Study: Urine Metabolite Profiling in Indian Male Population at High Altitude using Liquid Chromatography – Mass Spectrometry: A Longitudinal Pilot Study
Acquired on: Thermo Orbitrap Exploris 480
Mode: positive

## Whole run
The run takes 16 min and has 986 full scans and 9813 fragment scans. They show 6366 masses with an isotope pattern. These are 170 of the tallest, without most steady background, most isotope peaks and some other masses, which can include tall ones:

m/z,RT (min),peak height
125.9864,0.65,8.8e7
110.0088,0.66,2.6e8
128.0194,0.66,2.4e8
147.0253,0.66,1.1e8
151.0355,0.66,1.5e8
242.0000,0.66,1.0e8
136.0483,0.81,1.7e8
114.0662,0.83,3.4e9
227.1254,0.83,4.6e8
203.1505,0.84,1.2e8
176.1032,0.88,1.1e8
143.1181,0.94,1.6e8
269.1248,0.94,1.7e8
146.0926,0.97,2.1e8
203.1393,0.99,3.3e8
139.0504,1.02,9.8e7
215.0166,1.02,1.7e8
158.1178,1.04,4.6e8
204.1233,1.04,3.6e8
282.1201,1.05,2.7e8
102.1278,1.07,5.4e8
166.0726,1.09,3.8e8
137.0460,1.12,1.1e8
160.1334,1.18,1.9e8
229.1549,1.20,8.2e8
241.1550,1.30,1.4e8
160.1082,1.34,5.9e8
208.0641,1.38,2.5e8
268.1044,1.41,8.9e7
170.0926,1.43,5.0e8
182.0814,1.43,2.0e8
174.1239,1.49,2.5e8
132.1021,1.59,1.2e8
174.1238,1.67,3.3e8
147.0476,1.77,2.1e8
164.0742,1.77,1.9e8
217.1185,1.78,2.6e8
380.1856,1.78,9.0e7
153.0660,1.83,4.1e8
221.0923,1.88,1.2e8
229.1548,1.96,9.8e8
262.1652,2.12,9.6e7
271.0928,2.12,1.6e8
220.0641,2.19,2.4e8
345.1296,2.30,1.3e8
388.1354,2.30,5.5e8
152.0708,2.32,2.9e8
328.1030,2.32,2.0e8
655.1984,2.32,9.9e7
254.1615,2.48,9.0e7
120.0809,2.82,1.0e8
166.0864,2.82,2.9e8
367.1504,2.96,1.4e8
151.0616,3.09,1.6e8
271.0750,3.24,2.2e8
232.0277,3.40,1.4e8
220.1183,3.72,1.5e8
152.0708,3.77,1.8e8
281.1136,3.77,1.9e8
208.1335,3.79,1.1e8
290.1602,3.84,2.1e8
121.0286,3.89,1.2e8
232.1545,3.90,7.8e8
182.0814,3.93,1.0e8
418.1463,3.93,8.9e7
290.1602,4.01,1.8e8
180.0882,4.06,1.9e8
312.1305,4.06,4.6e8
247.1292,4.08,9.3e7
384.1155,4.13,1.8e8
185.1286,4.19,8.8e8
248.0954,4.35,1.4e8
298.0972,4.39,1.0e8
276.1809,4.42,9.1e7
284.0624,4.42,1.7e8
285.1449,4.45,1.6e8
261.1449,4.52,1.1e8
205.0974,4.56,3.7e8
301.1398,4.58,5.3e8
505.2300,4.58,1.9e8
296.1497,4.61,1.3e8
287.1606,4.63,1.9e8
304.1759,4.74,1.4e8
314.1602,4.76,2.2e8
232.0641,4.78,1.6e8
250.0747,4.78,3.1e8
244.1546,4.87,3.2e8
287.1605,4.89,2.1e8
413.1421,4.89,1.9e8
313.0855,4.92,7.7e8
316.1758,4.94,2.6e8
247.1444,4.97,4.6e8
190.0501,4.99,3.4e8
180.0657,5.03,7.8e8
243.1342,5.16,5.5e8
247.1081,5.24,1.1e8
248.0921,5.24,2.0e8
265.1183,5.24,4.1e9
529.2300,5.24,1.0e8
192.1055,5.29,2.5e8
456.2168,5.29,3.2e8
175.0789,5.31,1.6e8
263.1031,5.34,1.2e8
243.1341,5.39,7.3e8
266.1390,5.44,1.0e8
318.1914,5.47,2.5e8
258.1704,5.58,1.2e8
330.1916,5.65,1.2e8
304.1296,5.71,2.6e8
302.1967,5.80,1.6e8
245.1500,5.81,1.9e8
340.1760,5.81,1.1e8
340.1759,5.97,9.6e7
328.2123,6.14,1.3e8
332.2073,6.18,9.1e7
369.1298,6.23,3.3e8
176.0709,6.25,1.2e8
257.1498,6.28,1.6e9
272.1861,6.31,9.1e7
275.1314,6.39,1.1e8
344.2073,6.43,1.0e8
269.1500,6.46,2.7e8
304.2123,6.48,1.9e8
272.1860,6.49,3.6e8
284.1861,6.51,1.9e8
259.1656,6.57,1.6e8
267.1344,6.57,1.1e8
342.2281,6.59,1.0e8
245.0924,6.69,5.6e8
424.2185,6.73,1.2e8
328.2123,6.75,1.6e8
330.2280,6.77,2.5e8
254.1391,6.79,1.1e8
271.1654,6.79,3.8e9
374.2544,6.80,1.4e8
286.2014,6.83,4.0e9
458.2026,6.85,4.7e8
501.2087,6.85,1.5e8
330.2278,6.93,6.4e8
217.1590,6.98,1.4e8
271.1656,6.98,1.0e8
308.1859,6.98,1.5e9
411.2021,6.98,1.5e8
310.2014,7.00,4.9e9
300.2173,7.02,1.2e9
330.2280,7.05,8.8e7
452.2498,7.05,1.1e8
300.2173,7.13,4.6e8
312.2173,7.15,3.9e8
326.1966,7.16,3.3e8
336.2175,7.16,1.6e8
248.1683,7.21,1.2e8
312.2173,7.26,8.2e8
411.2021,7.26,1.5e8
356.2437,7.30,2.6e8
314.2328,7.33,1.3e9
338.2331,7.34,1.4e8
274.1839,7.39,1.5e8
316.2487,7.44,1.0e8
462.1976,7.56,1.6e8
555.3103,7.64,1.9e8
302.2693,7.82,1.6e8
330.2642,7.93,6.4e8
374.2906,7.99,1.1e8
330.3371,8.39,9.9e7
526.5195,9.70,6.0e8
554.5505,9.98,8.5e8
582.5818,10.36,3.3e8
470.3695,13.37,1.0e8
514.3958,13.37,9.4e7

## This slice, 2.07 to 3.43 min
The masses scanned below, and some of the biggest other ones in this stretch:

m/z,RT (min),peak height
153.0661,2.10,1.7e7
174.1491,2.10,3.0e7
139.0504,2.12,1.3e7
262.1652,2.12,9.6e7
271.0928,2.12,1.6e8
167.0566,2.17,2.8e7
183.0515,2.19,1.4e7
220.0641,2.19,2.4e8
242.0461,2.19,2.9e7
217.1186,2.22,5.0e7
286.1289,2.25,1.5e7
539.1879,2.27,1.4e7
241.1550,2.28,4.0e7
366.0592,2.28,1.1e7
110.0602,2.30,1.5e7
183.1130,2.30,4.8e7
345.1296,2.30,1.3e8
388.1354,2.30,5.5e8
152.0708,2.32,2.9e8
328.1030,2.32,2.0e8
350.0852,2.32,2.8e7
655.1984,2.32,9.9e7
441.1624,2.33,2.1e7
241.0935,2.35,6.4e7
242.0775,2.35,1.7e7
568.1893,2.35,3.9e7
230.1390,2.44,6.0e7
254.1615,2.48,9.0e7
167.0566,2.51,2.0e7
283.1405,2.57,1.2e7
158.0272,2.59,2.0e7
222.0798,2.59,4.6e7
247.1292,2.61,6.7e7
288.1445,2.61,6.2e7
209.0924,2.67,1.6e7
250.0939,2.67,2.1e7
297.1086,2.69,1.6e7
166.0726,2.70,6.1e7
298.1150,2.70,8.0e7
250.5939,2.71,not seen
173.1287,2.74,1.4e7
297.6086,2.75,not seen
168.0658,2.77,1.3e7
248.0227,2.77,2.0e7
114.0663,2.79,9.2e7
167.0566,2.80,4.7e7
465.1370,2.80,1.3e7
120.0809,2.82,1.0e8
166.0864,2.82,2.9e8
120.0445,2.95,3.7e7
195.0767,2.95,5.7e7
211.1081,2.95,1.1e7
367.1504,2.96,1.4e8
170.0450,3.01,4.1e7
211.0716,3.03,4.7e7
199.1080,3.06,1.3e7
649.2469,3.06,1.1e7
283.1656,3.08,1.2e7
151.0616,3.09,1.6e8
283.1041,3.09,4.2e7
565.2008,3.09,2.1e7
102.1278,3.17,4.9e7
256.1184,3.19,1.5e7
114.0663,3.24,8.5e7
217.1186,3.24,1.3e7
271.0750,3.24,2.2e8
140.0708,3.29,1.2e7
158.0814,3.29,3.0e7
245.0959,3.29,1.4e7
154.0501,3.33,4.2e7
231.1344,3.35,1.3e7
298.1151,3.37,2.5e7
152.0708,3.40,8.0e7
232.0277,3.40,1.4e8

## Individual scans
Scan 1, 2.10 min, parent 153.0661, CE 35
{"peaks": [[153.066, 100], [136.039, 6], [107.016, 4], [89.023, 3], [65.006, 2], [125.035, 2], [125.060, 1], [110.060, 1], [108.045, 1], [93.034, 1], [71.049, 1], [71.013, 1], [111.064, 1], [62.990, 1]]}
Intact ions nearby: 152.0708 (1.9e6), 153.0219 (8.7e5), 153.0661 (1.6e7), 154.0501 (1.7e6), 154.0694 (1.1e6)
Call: Neutral losses: NH3 to 136.039, C2H4 to 125.035, HNCO to 110.060, CH3NO to 108.045. Likely formula C7H8N2O2 ([M+H]+, ion C7H9N2O2+).

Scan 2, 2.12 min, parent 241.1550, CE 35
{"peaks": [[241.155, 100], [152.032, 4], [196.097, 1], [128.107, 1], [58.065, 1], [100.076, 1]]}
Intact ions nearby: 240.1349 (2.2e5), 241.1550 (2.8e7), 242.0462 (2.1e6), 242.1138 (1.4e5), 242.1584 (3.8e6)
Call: Neutral losses: C2H7N to 196.097. The ion is C12H21N2O3+. A better scan would help confirm this.

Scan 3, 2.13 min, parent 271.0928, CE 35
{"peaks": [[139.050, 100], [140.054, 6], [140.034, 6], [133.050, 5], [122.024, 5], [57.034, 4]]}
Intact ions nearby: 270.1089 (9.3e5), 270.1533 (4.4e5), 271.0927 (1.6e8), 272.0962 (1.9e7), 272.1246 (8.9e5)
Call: Fragment formulas: 139.050 C6H7N2O2+, 133.050 C5H9O4+, 122.024 C6H4NO2+. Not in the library, but it fragments like 5-Methyluridine (Cc1cn(C2OC(CO)C(O)C2O)c(=O)[nH]c1=O) offset by +12.0000 = +C. So [M+H]+ of C11H14N2O6. The formula is firmer than the structure.

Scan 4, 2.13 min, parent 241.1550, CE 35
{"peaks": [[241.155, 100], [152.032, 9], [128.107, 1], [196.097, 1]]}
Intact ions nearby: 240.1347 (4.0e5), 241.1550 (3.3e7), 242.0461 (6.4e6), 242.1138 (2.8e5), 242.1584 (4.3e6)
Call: The ion is C12H21N2O3+. A better scan would help confirm this.

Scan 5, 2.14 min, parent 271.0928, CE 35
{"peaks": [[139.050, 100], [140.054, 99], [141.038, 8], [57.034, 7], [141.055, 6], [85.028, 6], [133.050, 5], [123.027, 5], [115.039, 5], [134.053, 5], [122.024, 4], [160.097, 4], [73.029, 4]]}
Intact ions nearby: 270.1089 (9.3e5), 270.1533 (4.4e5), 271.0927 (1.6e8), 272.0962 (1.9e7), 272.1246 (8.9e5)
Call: Neutral losses: C5H8O4 to 139.050. Assigned ions: 139.050 C6H7N2O2+, 133.050 C5H9O4+, 122.024 C6H4NO2+, 115.039 C5H7O3+, 85.028 C4H5O2+, 57.034 C3H5O+. Likely formula C11H14N2O6 ([M+H]+, ion C11H15N2O6+).

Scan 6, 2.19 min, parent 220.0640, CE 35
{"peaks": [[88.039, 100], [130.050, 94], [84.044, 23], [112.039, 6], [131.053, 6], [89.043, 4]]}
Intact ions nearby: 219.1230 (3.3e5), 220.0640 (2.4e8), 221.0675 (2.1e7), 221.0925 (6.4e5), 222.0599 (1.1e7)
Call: Assigned ions: 130.050 C5H8NO3+, 112.039 C5H6NO2+, 88.039 C3H6NO2+, 84.044 C4H6NO+. Likely formula C8H13NO4S ([M+H]+, ion C8H14NO4S+). Class: Carboxylic acids and derivatives.
Structure candidates for C8H13NO4S [M+H]+, most likely first: N-acetylalliin, C=CCS(=O)CC(NC(C)=O)C(=O)O 13%; none of these 87%

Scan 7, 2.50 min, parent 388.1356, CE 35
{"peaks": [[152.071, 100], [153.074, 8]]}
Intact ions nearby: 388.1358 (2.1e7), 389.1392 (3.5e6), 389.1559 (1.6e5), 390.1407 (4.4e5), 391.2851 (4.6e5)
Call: C15H22N3O9+ fits the precursor's mass; [M+H]+ of C15H21N3O9. Structure not assigned.

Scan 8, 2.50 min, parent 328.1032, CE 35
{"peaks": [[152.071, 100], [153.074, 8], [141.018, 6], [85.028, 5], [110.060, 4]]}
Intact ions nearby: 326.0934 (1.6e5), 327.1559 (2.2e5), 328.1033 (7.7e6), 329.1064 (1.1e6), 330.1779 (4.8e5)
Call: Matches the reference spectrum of Acetaminophen glucuronide. Formula C14H17NO8, ion [M+H]+, structure CC(O)=Nc1ccc(OC2OC(C(=O)O)C(O)C(O)C2O)cc1. A positional isomer or stereoisomer could give the same spectrum.

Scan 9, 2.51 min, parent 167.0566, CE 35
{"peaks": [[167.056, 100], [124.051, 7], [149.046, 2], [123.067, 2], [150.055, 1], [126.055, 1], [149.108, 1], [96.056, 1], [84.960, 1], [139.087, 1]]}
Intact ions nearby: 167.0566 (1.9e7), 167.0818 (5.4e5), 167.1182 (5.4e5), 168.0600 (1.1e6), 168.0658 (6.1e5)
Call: Likely formula C6H6N4O2 ([M+H]+, ion C6H7N4O2+). Class: Imidazopyrimidines.
Structure candidates for C6H6N4O2 [M+H]+, most likely first: 3-Methylxanthine, Cn1c(=O)[nH]c(=O)c2[nH]cnc21 36%; 7-methylxanthine, Cn1cnc2nc(O)nc(O)c21 19%; 5-amino-3-methylimidazo[4,5-d][1,3]oxazin-7-one, Cn1cnc2c(=O)oc(N)nc21 4%; none of these 41%

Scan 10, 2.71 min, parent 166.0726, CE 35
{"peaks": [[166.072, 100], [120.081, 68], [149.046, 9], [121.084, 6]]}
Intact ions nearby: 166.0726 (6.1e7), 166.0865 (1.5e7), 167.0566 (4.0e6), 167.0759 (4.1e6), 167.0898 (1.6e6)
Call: Neutral losses: NH3 to 149.046. Tentative composition C6H8N5O+.

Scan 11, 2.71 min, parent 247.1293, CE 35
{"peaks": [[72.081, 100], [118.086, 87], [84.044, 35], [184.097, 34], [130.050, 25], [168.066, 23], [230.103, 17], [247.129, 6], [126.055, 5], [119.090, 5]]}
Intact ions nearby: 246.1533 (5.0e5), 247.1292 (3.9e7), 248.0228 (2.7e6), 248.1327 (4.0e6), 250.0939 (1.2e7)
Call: Neutral losses: NH3 to 230.103, C5H7NO3 to 118.086. Assigned ions: 184.097 C9H14NO3+, 118.086 C5H12NO2+, 84.044 C4H6NO+, 72.081 C4H10N+. Tentatively gamma-glutamylvaline, CC(C)C(NC(=O)CCC(N)C(=O)O)C(=O)O (C10H18N2O5, [M+H]+). Class: Carboxylic acids and derivatives.
Structure candidates for C10H18N2O5 [M+H]+, most likely first: gamma-glutamylvaline, CC(C)C(NC(=O)CCC(N)C(=O)O)C(=O)O 70%; 2-amino-5-[[(1S)-1-carboxybutyl]amino]-5-oxopentanoic acid, CCCC(NC(=O)CCC(N)C(=O)O)C(=O)O 4%; none of these 26%

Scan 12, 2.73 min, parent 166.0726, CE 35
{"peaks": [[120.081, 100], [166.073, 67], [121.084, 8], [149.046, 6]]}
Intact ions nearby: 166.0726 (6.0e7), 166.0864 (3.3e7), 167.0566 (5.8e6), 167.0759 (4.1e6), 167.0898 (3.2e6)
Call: Tentative composition C6H8N5O+. Much of the strong signal is not assigned to this ion.

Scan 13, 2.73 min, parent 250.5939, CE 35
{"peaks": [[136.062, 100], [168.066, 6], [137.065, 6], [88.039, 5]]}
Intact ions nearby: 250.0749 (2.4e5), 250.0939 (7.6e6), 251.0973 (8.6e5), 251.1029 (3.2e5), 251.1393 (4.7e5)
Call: Formula: undetermined. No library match.

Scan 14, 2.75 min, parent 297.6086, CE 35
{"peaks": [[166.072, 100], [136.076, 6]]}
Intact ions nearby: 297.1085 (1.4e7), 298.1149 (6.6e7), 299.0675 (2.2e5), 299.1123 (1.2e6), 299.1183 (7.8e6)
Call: Formula: undetermined. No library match.

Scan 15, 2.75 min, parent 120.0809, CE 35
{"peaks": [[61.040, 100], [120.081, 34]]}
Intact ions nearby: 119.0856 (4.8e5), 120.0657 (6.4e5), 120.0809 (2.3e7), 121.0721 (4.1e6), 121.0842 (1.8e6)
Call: Tentative composition C8H10N+. May be an in-source fragment. Much of the strong signal is not assigned to this ion.

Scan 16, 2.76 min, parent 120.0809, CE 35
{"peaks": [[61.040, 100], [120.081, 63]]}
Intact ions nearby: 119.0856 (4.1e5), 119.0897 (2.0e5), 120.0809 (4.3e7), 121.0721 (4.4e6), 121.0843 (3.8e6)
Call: The ion is C8H10N+. May be an in-source fragment. Much of the strong signal is not assigned to this ion.

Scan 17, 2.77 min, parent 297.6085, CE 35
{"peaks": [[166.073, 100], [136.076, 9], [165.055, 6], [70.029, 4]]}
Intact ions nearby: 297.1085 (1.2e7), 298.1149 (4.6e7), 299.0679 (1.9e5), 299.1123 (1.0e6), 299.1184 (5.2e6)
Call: Formula: undetermined. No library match.

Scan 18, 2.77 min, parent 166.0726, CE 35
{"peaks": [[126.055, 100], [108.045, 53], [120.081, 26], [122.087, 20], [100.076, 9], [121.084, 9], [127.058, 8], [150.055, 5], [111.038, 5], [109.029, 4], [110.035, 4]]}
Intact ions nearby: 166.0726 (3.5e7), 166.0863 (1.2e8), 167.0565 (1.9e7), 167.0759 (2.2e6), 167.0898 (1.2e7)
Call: The ion is C6H8N5O+. A better scan would help confirm this. The spectrum may be mixed.

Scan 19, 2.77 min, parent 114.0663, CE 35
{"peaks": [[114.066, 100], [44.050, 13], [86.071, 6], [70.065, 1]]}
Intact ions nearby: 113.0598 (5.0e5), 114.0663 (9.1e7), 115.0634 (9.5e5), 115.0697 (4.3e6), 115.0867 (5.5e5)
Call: Neutral losses: CO to 86.071. Likely formula C4H7N3O ([M+H]+, ion C4H8N3O+).
Structure candidates for C4H7N3O [M+H]+, most likely first: Creatinine, CN1CC(=O)NC1=N 30%; none of these 70%

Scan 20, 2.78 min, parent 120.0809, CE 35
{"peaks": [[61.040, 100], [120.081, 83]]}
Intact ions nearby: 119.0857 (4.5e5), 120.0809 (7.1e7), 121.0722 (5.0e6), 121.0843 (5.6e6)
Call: The ion is C8H10N+. May be an in-source fragment. Much of the strong signal is not assigned to this ion.

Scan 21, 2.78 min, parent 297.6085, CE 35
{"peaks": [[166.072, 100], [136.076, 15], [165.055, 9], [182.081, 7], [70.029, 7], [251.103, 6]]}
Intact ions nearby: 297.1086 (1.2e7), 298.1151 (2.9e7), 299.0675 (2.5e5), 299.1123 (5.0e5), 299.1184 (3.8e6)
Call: Small ions: 70.029 C3H4NO+. Formula: undetermined. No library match.

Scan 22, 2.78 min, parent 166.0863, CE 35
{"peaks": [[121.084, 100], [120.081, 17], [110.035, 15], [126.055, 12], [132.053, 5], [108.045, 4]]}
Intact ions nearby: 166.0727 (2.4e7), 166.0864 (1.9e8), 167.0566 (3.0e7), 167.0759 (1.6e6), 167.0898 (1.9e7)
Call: Neutral losses: CH2O2 to 120.081. Assigned product ions: 126.055 C6H8NO2+, 120.081 C8H10N+. The ion is C9H12NO2+. Much of the strong signal is not assigned to this ion.

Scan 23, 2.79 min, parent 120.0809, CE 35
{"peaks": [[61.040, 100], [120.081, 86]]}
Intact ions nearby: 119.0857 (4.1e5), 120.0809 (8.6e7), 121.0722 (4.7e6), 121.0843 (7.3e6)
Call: Comes out with scan 22, whose fragments include this mass, so it may be a piece formed before the scan. From this scan alone: The ion is C8H10N+. May be an in-source fragment. Much of the strong signal is not assigned to this ion.

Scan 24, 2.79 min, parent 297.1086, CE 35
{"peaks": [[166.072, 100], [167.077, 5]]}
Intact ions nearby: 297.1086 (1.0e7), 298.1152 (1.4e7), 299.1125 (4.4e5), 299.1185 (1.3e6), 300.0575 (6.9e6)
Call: The ion is C13H17N2O6+. A better scan would help confirm this.

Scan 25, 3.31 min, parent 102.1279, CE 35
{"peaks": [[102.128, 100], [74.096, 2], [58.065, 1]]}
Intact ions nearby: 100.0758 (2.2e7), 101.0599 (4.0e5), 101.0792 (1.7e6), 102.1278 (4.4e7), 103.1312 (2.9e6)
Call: Likely formula C6H15N ([M+H]+, ion C6H16N+). Class: Organonitrogen compounds.
Structure candidates for C6H15N [M+H]+, most likely first: Triethylamine, CCN(CC)CC 45%; none of these 55%

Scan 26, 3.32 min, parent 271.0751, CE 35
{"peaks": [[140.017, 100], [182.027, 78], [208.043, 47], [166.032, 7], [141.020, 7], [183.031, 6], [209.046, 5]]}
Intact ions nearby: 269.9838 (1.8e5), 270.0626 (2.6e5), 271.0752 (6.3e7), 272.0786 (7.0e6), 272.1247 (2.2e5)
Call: Fragment formulas: 208.043 C10H10NO2S+, 182.027 C8H8NO2S+, 166.032 C8H8NOS+, 140.017 C6H6NOS+. The ion is C11H15N2O4S+. Class: Carboxylic acids and derivatives.

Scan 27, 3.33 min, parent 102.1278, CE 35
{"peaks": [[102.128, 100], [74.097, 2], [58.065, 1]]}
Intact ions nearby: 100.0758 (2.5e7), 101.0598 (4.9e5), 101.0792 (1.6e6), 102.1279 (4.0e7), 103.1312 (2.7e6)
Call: Likely formula C6H15N ([M+H]+, ion C6H16N+). Class: Organonitrogen compounds.
Structure candidates for C6H15N [M+H]+, most likely first: Triethylamine, CCN(CC)CC 45%; none of these 55%

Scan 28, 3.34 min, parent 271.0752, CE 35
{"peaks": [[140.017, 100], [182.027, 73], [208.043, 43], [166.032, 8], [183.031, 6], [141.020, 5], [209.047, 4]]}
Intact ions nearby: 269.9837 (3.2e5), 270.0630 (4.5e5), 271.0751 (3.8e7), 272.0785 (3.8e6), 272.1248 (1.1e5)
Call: Peaks explained: 208.043 C10H10NO2S+, 182.027 C8H8NO2S+, 140.017 C6H6NOS+. [M+H]+ of C11H14N2O4S, probably 3-(Cystein-S-yl)paracetamol, CC(=O)Nc1ccc(O)c(SCC(N)C(=O)O)c1. Class: Carboxylic acids and derivatives.
Structure candidates for C11H14N2O4S [M+H]+, most likely first: 3-(Cystein-S-yl)paracetamol, CC(=O)Nc1ccc(O)c(SCC(N)C(=O)O)c1 76%; none of these 24%

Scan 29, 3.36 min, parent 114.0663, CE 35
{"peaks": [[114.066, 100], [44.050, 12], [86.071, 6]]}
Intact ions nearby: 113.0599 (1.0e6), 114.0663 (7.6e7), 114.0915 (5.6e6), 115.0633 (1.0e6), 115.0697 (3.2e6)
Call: Neutral losses: CO to 86.071. Assigned product ions: 86.071 C3H8N3+, 44.050 C2H6N+. [M+H]+ of C4H7N3O, probably Creatinine, CN1CC(=O)NC1=N.
Structure candidates for C4H7N3O [M+H]+, most likely first: Creatinine, CN1CC(=O)NC1=N 85%; none of these 15%

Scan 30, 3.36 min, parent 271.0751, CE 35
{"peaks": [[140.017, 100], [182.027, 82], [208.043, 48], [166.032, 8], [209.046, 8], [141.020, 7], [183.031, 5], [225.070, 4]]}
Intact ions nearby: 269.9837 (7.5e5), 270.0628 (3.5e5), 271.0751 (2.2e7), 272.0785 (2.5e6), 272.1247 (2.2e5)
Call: [M+H]+ of C11H14N2O4S, probably 3-(Cystein-S-yl)paracetamol, CC(=O)Nc1ccc(O)c(SCC(N)C(=O)O)c1. Class: Carboxylic acids and derivatives.
Structure candidates for C11H14N2O4S [M+H]+, most likely first: 3-(Cystein-S-yl)paracetamol, CC(=O)Nc1ccc(O)c(SCC(N)C(=O)O)c1 76%; none of these 24%

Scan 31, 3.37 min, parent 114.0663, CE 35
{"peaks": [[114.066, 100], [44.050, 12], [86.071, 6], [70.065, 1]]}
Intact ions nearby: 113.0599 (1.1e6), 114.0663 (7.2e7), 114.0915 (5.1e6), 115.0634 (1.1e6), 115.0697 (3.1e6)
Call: Neutral losses: CO to 86.071. Likely formula C4H7N3O ([M+H]+, ion C4H8N3O+).
Structure candidates for C4H7N3O [M+H]+, most likely first: Creatinine, CN1CC(=O)NC1=N 33%; none of these 67%

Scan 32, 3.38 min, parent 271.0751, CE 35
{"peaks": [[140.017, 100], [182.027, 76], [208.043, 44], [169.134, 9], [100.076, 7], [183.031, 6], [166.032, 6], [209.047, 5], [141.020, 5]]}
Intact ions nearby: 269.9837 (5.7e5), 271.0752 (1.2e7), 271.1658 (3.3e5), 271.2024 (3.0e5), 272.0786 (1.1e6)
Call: Fragment formulas: 208.043 C10H10NO2S+, 182.027 C8H8NO2S+, 140.017 C6H6NOS+. [M+H]+ of C11H14N2O4S, probably 3-(Cystein-S-yl)paracetamol, CC(=O)Nc1ccc(O)c(SCC(N)C(=O)O)c1.
Structure candidates for C11H14N2O4S [M+H]+, most likely first: 3-(Cystein-S-yl)paracetamol, CC(=O)Nc1ccc(O)c(SCC(N)C(=O)O)c1 76%; none of these 24%

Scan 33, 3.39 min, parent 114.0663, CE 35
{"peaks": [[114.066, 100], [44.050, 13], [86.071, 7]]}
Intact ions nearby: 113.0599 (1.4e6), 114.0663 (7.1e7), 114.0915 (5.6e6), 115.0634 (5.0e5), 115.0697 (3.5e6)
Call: Neutral losses: CO to 86.071. Fragments: 86.071 C3H8N3+, 44.050 C2H6N+. [M+H]+ of C4H7N3O, probably Creatinine, CN1CC(=O)NC1=N.
Structure candidates for C4H7N3O [M+H]+, most likely first: Creatinine, CN1CC(=O)NC1=N 85%; none of these 15%

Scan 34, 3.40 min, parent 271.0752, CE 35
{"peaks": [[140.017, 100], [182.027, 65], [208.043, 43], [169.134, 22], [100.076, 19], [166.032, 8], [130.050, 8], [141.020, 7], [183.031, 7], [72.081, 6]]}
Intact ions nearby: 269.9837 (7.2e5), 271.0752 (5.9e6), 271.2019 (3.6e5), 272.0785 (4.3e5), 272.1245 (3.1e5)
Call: Assigned product ions: 182.027 C8H8NO2S+, 140.017 C6H6NOS+. [M+H]+ of C11H14N2O4S, probably 3-(Cystein-S-yl)paracetamol, CC(=O)Nc1ccc(O)c(SCC(N)C(=O)O)c1. Class: Carboxylic acids and derivatives.
Structure candidates for C11H14N2O4S [M+H]+, most likely first: 3-(Cystein-S-yl)paracetamol, CC(=O)Nc1ccc(O)c(SCC(N)C(=O)O)c1 74%; none of these 26%

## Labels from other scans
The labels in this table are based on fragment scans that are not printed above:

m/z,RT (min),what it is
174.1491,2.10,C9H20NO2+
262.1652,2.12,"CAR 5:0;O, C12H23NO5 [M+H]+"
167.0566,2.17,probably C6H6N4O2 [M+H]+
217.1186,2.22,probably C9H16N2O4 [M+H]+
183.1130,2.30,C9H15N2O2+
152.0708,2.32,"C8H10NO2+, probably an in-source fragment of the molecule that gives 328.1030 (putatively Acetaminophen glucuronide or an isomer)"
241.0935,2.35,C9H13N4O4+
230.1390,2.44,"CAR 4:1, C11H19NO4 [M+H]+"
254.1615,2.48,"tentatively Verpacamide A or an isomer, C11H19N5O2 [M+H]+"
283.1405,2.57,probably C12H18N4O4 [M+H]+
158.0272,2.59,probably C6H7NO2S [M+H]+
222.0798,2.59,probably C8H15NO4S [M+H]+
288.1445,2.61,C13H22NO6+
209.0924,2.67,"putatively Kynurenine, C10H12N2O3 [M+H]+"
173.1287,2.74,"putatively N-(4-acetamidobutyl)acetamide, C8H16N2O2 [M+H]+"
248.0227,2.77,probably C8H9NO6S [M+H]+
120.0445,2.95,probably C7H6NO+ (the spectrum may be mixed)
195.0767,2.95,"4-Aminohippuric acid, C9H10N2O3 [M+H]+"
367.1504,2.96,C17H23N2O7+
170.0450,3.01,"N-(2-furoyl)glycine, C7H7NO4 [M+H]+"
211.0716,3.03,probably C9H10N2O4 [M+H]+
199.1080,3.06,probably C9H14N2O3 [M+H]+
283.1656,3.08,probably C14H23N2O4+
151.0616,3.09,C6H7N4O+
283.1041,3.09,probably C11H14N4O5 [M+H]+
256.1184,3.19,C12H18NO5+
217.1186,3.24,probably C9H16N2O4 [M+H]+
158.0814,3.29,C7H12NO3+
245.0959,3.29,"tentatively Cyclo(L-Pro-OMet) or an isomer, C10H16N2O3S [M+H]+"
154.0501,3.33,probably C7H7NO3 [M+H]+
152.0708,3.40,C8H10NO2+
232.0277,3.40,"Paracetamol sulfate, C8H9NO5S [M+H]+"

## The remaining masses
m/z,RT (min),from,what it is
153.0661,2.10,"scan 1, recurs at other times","probably C7H8N2O2 [M+H]+ (perhaps background, or a peak's tail)"
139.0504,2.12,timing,probably an in-source fragment of the molecule that gives 271.0928 (C11H14N2O6)
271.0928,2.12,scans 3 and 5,probably C11H14N2O6 [M+H]+
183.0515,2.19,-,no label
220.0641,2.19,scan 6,probably C8H13NO4S [M+H]+
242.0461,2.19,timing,probably [M+Na]+ of the molecule that gives 220.0641 (C8H13NO4S)
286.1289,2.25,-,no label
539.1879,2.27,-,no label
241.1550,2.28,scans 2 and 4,probably C12H21N2O3+
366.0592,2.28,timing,probably [M+K]+ of the molecule that gives 328.1030 (putatively Acetaminophen glucuronide or an isomer)
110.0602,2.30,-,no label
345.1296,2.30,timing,probably [M+NH4]+ of the molecule that gives 328.1030 (putatively Acetaminophen glucuronide or an isomer)
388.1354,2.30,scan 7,probably C15H21N3O9 [M+H]+
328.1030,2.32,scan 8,"putatively Acetaminophen glucuronide or an isomer, C14H17NO8 [M+H]+"
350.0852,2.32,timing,probably [M+Na]+ of the molecule that gives 328.1030 (putatively Acetaminophen glucuronide or an isomer)
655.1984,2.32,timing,probably [2M+H]+ of the molecule that gives 328.1030 (putatively Acetaminophen glucuronide or an isomer)
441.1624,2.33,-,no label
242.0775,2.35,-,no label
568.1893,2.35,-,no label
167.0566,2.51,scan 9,probably C6H6N4O2 [M+H]+
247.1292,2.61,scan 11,"tentatively gamma-glutamylvaline, C10H18N2O5 [M+H]+"
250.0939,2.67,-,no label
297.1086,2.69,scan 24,probably C13H17N2O6+
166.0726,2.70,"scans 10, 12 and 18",tentatively C6H8N5O+
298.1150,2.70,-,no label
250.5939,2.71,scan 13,no label
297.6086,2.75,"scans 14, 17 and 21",no label
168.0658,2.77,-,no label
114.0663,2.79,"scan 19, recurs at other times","probably C4H7N3O [M+H]+ (perhaps background, or a peak's tail)"
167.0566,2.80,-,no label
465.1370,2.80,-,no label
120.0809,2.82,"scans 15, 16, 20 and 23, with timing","C8H10N+, probably an in-source fragment of the molecule that gives 166.0864 (C9H12NO2+)"
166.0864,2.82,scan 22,probably C9H12NO2+ (the spectrum may be mixed)
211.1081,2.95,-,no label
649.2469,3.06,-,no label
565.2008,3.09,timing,probably [2M+H]+ of the molecule that gives 283.1041 (C11H14N4O5)
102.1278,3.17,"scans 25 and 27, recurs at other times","probably C6H15N [M+H]+ (perhaps background, or a peak's tail)"
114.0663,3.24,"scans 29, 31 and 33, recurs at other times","likely Creatinine, C4H7N3O [M+H]+ (perhaps background, or a peak's tail)"
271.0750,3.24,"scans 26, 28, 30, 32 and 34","likely 3-(Cystein-S-yl)paracetamol, C11H14N2O4S [M+H]+"
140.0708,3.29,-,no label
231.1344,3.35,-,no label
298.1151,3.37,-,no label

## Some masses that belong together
- At 2.12 min, 2 masses probably come from one molecule, C11H14N2O6: 271.0928 [M+H]+ and 139.0504 fragment.
- At 2.19 min, 2 masses probably come from one molecule, C8H13NO4S: 220.0641 [M+H]+ and 242.0461 [M+Na]+.
- At 2.32 min, 6 masses probably come from one molecule, putatively Acetaminophen glucuronide or an isomer (C14H17NO8): 328.1030 [M+H]+, 350.0852 [M+Na]+, 345.1296 [M+NH4]+, 366.0592 [M+K]+, 655.1984 [2M+H]+ and 152.0708 fragment.
- At 3.09 min, 2 masses probably come from one molecule, C11H14N4O5: 283.1041 [M+H]+ and 565.2008 [2M+H]+.